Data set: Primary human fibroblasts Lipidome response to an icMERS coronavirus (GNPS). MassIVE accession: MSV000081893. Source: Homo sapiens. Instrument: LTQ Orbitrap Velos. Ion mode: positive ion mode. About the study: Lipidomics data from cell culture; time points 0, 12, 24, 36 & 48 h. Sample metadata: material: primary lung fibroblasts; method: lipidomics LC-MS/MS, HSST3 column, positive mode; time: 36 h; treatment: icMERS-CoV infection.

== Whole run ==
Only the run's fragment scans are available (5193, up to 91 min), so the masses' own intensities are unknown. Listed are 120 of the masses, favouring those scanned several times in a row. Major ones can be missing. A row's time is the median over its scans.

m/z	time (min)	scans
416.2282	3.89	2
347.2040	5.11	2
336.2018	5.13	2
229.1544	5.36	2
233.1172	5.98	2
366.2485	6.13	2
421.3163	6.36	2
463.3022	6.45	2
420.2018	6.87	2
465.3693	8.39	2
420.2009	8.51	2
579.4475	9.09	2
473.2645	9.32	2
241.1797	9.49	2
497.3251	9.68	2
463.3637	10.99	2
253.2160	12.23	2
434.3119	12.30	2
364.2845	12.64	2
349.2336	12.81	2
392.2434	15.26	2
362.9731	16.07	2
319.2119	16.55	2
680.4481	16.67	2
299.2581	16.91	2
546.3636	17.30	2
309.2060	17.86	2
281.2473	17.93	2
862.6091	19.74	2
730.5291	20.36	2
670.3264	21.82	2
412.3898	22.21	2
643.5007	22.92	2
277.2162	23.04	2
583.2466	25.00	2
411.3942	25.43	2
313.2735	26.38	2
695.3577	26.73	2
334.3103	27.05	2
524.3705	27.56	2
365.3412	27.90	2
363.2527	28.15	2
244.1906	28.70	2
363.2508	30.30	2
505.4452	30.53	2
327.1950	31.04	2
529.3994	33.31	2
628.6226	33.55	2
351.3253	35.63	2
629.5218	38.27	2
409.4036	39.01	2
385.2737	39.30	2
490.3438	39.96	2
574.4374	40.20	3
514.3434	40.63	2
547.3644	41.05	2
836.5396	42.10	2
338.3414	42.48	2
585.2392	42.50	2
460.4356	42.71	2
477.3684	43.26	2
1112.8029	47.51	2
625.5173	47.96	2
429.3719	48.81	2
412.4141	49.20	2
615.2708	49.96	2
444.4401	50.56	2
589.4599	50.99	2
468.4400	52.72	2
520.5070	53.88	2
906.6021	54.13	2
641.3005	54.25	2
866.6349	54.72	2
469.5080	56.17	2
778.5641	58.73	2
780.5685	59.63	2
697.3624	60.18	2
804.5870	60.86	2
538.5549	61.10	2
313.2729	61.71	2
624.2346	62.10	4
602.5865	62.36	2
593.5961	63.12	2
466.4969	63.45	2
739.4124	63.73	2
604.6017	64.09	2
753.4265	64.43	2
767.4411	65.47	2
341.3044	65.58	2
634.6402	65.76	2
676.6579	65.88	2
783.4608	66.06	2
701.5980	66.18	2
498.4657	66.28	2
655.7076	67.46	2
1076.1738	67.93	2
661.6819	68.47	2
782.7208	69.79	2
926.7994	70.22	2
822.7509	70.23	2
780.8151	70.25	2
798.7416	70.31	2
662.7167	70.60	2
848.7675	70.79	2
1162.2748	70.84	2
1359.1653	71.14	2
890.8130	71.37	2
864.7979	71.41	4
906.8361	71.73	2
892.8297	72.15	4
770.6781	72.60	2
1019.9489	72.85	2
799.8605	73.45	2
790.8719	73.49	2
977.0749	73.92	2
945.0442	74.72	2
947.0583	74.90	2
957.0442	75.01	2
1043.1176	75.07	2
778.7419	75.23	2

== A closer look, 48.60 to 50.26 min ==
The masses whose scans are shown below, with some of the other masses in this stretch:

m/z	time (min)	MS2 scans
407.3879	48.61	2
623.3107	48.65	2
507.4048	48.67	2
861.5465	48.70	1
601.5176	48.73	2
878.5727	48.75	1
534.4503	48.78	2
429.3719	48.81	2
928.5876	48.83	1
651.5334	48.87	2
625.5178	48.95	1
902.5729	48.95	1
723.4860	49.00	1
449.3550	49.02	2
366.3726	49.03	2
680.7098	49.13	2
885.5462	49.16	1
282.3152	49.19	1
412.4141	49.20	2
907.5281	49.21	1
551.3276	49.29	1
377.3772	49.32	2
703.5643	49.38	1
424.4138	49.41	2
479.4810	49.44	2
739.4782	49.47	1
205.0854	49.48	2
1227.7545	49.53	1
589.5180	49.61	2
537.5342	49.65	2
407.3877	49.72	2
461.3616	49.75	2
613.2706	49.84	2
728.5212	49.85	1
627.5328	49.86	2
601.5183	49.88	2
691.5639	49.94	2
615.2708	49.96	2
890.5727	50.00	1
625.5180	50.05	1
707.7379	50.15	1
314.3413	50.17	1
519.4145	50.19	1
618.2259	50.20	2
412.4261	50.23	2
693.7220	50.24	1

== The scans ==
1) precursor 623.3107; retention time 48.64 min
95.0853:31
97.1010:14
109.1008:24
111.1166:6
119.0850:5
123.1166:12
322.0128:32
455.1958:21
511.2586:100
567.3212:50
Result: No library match. Formula: undetermined. Small ions: 123.1166 C9H15+, 119.0850 C9H11+, 111.1166 C8H15+, 109.1008 C8H13+, 97.1010 C7H13+, 95.0853 C7H11+.

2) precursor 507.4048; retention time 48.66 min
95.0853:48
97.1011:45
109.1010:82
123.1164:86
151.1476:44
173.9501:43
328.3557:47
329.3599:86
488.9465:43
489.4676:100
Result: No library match. Formula: undetermined. Small ions: 151.1476 C11H19+, 123.1164 C9H15+, 109.1010 C8H13+, 97.1011 C7H13+, 95.0853 C7H11+.

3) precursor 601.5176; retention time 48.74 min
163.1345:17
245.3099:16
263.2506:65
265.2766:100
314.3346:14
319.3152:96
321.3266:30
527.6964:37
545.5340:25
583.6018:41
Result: Ion formula probably C39H69O4+. This scan alone may not settle the call.

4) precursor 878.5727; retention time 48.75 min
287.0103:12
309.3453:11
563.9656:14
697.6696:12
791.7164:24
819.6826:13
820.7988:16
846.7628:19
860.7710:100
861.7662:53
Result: Ion formula probably C45H85NO13P+. Much of the strong signal is not assigned to this ion.

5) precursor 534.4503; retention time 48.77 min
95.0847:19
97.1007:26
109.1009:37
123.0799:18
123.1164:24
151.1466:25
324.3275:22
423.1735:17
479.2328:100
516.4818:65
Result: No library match. Formula: undetermined. Small ions: 123.1164 C9H15+, 109.1009 C8H13+, 97.1007 C7H13+.

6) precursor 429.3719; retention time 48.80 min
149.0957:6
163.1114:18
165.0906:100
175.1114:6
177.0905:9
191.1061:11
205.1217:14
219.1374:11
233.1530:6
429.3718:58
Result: The ion is C29H49O2+. Confidence 0.98. Class: Prenol lipids.
Peak formulas, by exact mass:
149.0957 C10H13O+
163.1114 C11H15O+
165.0906 C10H13O2+
175.1114 C12H15O+
177.0905 C11H13O2+
191.1061 C12H15O2+
205.1217 C13H17O2+
219.1374 C14H19O2+
233.1530 C15H21O2+
429.3718 C29H49O2+ (precursor)

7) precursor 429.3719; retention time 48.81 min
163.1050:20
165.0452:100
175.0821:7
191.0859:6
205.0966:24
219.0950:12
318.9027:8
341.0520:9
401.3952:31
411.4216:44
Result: The ion is C29H49O2+. This scan alone may not settle the call. Much of the strong signal is not assigned to this ion.

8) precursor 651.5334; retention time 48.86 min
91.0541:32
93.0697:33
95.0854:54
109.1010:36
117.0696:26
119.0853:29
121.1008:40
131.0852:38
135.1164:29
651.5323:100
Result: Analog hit: DG 36:6 | [M+H-H2O]+ | delta +56.0626 | +C4H8. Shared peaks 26, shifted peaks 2. Ion formula C43H71O4+. Treat the relationship as a lead only.
Peak formulas, by exact mass:
91.0541 C7H7+
93.0697 C7H9+
95.0854 C7H11+
109.1010 C8H13+
117.0696 C9H9+
119.0853 C9H11+
121.1008 C9H13+
131.0852 C10H11+
135.1164 C10H15+
651.5323 C43H71O4+ (precursor)

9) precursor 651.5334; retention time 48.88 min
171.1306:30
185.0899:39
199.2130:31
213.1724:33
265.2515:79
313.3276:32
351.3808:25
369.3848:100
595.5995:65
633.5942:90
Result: Ion formula probably C43H71O4+. This scan alone may not settle the call.

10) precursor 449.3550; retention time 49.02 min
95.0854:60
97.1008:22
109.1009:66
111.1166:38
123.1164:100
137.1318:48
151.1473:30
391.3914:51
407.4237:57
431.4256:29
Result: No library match. Formula: undetermined. Small ions: 151.1473 C11H19+, 137.1318 C10H17+, 123.1164 C9H15+, 111.1166 C8H15+, 109.1009 C8H13+, 97.1008 C7H13+, 95.0854 C7H11+.

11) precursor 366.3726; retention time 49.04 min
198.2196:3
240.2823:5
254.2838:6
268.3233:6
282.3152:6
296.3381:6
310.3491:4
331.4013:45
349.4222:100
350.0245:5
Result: The ion is C24H48NO+. This scan alone may not settle the call. Much of the strong signal is not assigned to this ion.

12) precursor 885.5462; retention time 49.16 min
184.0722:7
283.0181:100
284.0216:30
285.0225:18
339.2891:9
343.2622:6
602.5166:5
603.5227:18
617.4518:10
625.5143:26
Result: Ion formula probably C47H82O13P+.

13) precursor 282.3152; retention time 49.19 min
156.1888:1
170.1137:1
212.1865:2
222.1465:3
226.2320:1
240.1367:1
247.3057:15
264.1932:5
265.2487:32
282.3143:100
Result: Ion formula probably C19H40N+. This scan alone may not settle the call.

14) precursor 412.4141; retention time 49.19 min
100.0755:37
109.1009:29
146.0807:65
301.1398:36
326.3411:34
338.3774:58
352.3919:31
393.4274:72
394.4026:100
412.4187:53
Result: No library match. Formula: undetermined. Precursor loses H2O to 394.4026, C2H4O2 to 352.3919. Small ions: 146.0807 C6H12NO3+, 109.1009 C8H13+.

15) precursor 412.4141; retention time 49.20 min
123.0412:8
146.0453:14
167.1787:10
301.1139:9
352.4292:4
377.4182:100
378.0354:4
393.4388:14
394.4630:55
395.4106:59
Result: Ion formula probably C26H54NO2+. Much of the strong signal is not assigned to this ion.

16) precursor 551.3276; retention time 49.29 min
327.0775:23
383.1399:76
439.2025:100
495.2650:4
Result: Tentatively bis(2,4-ditert-butylphenyl) phenyl phosphate, CC(C)(C)c1ccc(OP(=O)(Oc2ccccc2)Oc2ccc(C(C)(C)C)cc2C(C)(C)C)c(C(C)(C)C)c1 or a related isomer (C34H47O4P, [M+H]+). Confidence 0.52. Class: Organic phosphoric acids and derivatives.
Possible structures for C34H47O4P [M+H]+ (probability):
bis(2,4-ditert-butylphenyl) phenyl phosphate, CC(C)(C)c1ccc(OP(=O)(Oc2ccccc2)Oc2ccc(C(C)(C)C)cc2C(C)(C)C)c(C(C)(C)C)c1, p=0.33
something else, p=0.67
Peak formulas, by exact mass:
327.0775 C18H16O4P+
383.1399 C22H24O4P+
439.2025 C26H32O4P+
495.2650 C30H40O4P+

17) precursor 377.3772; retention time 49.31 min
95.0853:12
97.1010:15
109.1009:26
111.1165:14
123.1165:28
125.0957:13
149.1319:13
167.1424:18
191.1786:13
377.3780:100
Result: Ion formula probably C26H49O+. Confidence 0.81.
Peak formulas, by exact mass:
95.0853 C7H11+
97.1010 C7H13+
109.1009 C8H13+
111.1165 C8H15+
123.1165 C9H15+
125.0957 C8H13O+
149.1319 C11H17+
167.1424 C11H19O+
191.1786 C14H23+
377.3780 C26H49O+ (precursor)

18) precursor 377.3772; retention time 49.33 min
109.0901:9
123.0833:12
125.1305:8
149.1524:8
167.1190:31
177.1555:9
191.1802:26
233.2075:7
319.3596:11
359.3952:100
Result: Ion formula probably C26H49O+. This scan alone may not settle the call. Much of the strong signal is not assigned to this ion.

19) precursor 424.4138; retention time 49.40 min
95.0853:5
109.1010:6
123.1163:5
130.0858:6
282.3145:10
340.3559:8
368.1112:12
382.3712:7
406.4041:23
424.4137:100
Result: The ion is C27H54NO2+. This scan alone may not settle the call. Confidence 0.96.
Peak formulas, by exact mass:
95.0853 C7H11+
109.1010 C8H13+
123.1163 C9H15+
130.0858 C6H12NO2+
282.3145 C19H40N+
340.3559 C22H46NO+
406.4041 C27H52NO+
424.4137 C27H54NO2+ (precursor)

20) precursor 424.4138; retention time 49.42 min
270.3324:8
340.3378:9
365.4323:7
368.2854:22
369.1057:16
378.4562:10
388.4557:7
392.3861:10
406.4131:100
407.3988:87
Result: The ion is C27H54NO2+. This scan alone may not settle the call. Much of the strong signal is not assigned to this ion.

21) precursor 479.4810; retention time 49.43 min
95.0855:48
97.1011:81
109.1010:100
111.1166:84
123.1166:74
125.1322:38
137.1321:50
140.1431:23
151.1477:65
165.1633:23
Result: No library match. Formula: undetermined. Small ions: 165.1633 C12H21+, 151.1477 C11H19+, 140.1431 C9H18N+, 137.1321 C10H17+, 125.1322 C9H17+, 123.1166 C9H15+, 111.1166 C8H15+, 109.1010 C8H13+, 97.1011 C7H13+, 95.0855 C7H11+.

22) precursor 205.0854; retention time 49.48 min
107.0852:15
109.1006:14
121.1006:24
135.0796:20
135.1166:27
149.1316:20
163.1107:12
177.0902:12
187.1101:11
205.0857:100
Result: The ion is C12H13O3+.

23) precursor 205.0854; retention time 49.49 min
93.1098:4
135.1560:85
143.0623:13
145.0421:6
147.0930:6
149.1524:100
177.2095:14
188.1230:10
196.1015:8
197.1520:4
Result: The ion is C12H13O3+. This scan alone may not settle the call. Much of the strong signal is not assigned to this ion.

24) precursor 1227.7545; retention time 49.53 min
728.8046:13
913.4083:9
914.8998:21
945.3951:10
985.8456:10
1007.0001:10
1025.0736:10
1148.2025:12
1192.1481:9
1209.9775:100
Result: Ion formula probably C60H111N2O23+. Another ion of the same compound would help confirm this. Much of the strong signal is not assigned to this ion.

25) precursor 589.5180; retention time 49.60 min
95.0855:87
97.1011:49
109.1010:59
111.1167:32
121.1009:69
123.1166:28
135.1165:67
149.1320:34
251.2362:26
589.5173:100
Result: Ion C38H69O4+, likely [M+H-H2O]+ of C38H70O5; structure open. Confidence 0.94. Class: Glycerolipids.
Peak formulas, by exact mass:
95.0855 C7H11+
97.1011 C7H13+
109.1010 C8H13+
111.1167 C8H15+
121.1009 C9H13+
123.1166 C9H15+
135.1165 C10H15+
149.1320 C11H17+
251.2362 C17H31O+
589.5173 C38H69O4+ (precursor)

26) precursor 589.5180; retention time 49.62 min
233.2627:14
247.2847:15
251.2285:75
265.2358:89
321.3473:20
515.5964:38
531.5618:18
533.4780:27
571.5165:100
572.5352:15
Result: Ion formula probably C38H69O4+.

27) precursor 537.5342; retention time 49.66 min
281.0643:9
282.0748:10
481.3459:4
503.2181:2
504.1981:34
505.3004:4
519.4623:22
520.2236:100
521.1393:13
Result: Ion formula probably C34H69N2O2+. This scan alone may not settle the call. Much of the strong signal is not assigned to this ion.

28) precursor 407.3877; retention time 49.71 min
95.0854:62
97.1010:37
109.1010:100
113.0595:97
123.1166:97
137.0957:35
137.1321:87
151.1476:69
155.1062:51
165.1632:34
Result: The ion is C27H51O2+. Confidence 0.94.
Peak formulas, by exact mass:
95.0854 C7H11+
97.1010 C7H13+
109.1010 C8H13+
113.0595 C6H9O2+
123.1166 C9H15+
137.0957 C9H13O+
137.1321 C10H17+
151.1476 C11H19+
155.1062 C9H15O2+
165.1632 C12H21+

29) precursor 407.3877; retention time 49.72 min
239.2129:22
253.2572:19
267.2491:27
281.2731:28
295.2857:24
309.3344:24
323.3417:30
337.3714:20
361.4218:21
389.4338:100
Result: The ion is C27H51O2+. This scan alone may not settle the call. Much of the strong signal is not assigned to this ion.

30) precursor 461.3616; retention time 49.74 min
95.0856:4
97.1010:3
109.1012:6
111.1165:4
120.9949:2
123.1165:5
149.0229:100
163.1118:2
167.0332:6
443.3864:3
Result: Ion C29H49O4+, likely [M+H]+ of C29H48O4; structure open. Confidence 0.93. Class: Benzene and substituted derivatives.
Possible structures for C29H48O4 [M+H]+ (probability):
1-O-decyl 2-O-undecyl benzene-1,2-dicarboxylate, CCCCCCCCCCCOC(=O)c1ccccc1C(=O)OCCCCCCCCCC, p=0.25
CCCCCCCCCCCCCCOC(=O)c1ccccc1C(=O)OC(C(C)C)C(C)C, p=0.04
2-O-heptan-2-yl 1-O-tetradecyl benzene-1,2-dicarboxylate, CCCCCCCCCCCCCCOC(=O)c1ccccc1C(=O)OC(C)CCCCC, p=0.03
1-O-decyl 2-O-(9-methyldecyl) benzene-1,2-dicarboxylate, CCCCCCCCCCOC(=O)c1ccccc1C(=O)OCCCCCCCCC(C)C, p=0.03
something else, p=0.65
Peak formulas, by exact mass:
109.1012 C8H13+
123.1165 C9H15+
149.0229 C8H5O3+
167.0332 C8H7O4+

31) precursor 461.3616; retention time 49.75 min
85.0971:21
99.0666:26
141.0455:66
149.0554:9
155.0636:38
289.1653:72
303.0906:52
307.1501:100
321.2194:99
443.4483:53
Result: The ion is C29H49O4+. This scan alone may not settle the call. Much of the strong signal is not assigned to this ion.

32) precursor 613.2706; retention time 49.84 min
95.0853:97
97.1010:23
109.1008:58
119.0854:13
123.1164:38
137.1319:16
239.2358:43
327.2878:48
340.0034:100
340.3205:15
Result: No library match. Formula: undetermined. Small ions: 137.1319 C10H17+, 123.1164 C9H15+, 119.0854 C9H11+, 109.1008 C8H13+, 97.1010 C7H13+, 95.0853 C7H11+.

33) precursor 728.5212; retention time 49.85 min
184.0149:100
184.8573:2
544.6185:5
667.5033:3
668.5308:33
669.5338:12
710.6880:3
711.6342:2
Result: A weak lead: PC 32:3, C40H74NO8P, [M+H]+. This scan alone may not settle the call. Confidence 0.67.
Peak formulas, by exact mass:
184.0149 C7H7NO3P+

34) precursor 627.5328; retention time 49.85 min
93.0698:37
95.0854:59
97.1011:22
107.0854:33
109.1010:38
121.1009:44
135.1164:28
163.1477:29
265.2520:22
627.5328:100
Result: Ion C41H71O4+, likely [M+H-H2O]+ of C41H72O5; structure open. Confidence 0.99. Class: Glycerolipids.
Peak formulas, by exact mass:
93.0698 C7H9+
95.0854 C7H11+
97.1011 C7H13+
107.0854 C8H11+
109.1010 C8H13+
121.1009 C9H13+
135.1164 C10H15+
163.1477 C12H19+
265.2520 C18H33O+
627.5328 C41H71O4+ (precursor)

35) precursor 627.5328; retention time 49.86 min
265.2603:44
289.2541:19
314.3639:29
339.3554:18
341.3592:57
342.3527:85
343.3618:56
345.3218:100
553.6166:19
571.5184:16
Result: The ion is C41H71O4+. This scan alone may not settle the call. Much of the strong signal is not assigned to this ion.

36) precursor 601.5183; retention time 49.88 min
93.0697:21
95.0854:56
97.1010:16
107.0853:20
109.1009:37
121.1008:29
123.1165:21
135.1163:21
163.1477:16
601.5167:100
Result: Ion C39H69O4+, likely [M+H-H2O]+ of C39H70O5; structure open. Confidence 0.82.
Peak formulas, by exact mass:
93.0697 C7H9+
95.0854 C7H11+
97.1010 C7H13+
107.0853 C8H11+
109.1009 C8H13+
121.1008 C9H13+
123.1165 C9H15+
135.1163 C10H15+
163.1477 C12H19+
601.5167 C39H69O4+ (precursor)

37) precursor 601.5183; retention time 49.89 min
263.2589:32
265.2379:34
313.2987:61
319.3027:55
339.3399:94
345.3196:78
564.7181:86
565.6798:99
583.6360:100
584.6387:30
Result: Ion formula probably C39H69O4+. This scan alone may not settle the call.

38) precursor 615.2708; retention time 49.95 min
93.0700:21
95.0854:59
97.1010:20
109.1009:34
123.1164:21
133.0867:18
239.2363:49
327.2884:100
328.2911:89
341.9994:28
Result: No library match. Formula: undetermined. Small ions: 123.1164 C9H15+, 109.1009 C8H13+, 97.1010 C7H13+, 95.0854 C7H11+, 93.0700 C7H9+.

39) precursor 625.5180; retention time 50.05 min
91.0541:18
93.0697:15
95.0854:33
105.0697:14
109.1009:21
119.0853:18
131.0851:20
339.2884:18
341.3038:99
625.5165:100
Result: Ion formula probably C41H69O4+.
Peak formulas, by exact mass:
91.0541 C7H7+
93.0697 C7H9+
95.0854 C7H11+
105.0697 C8H9+
109.1009 C8H13+
119.0853 C9H11+
131.0851 C10H11+
339.2884 C21H39O3+
341.3038 C21H41O3+
625.5165 C41H69O4+ (precursor)

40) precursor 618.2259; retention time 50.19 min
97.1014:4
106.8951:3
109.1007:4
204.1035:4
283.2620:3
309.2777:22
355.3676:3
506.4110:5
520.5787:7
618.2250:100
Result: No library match. Formula: undetermined. Small ions: 109.1007 C8H13+, 97.1014 C7H13+.

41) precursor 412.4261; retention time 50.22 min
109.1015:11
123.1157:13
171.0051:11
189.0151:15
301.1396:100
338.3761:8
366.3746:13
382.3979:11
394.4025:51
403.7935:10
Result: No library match. Formula: undetermined. Small ions: 109.1015 C8H13+.

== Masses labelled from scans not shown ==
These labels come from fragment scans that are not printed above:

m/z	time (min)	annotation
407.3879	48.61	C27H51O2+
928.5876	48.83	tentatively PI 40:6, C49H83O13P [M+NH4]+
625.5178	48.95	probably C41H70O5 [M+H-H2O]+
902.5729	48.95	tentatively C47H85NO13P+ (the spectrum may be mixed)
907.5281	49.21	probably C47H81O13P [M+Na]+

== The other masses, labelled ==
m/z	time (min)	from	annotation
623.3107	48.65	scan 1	not assigned
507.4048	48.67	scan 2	not assigned
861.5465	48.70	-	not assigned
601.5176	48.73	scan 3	tentatively C39H69O4+
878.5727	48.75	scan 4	tentatively C45H85NO13P+ (the spectrum may be mixed)
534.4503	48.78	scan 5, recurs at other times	not assigned (perhaps background, or a peak's tail)
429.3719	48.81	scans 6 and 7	C29H49O2+
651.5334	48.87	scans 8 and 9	C43H71O4+
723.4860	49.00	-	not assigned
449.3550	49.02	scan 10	not assigned
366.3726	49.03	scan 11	probably C24H48NO+ (the spectrum may be mixed)
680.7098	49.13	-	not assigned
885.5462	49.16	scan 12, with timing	probably [M+H]+ of the molecule that gives 907.5281 (C47H81O13P)
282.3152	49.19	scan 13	tentatively C19H40N+
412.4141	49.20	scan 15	tentatively C26H54NO2+ (the spectrum may be mixed)
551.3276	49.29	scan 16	tentatively bis(2,4-ditert-butylphenyl) phenyl phosphate or an isomer, C34H47O4P [M+H]+, usually a lab contaminant
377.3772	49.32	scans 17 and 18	tentatively C26H49O+
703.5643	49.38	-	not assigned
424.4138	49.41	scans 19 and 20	probably C27H54NO2+
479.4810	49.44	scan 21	not assigned
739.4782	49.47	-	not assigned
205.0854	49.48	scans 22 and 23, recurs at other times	probably C12H13O3+ (perhaps background, or a peak's tail)
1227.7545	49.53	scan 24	tentatively C60H111N2O23+ (the spectrum may be mixed)
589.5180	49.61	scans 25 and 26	probably C38H70O5 [M+H-H2O]+
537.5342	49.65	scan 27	tentatively C34H69N2O2+ (the spectrum may be mixed)
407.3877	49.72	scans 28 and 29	C27H51O2+
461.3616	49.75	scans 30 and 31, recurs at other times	probably C29H48O4 [M+H]+ (perhaps background, or a peak's tail)
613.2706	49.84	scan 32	not assigned
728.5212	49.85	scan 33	tentatively PC 32:3, C40H74NO8P [M+H]+
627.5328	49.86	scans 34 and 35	probably C41H72O5 [M+H-H2O]+
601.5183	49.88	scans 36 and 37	probably C39H70O5 [M+H-H2O]+
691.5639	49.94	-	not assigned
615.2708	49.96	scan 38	not assigned
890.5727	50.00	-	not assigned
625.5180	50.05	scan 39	tentatively C41H69O4+
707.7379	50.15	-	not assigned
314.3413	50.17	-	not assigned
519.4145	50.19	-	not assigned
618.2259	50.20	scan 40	not assigned
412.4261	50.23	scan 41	not assigned
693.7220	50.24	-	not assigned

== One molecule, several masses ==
- At 49.21 min, 2 masses probably come from one molecule, C47H81O13P: 907.5281 [M+Na]+ and 885.5462 [M+H]+.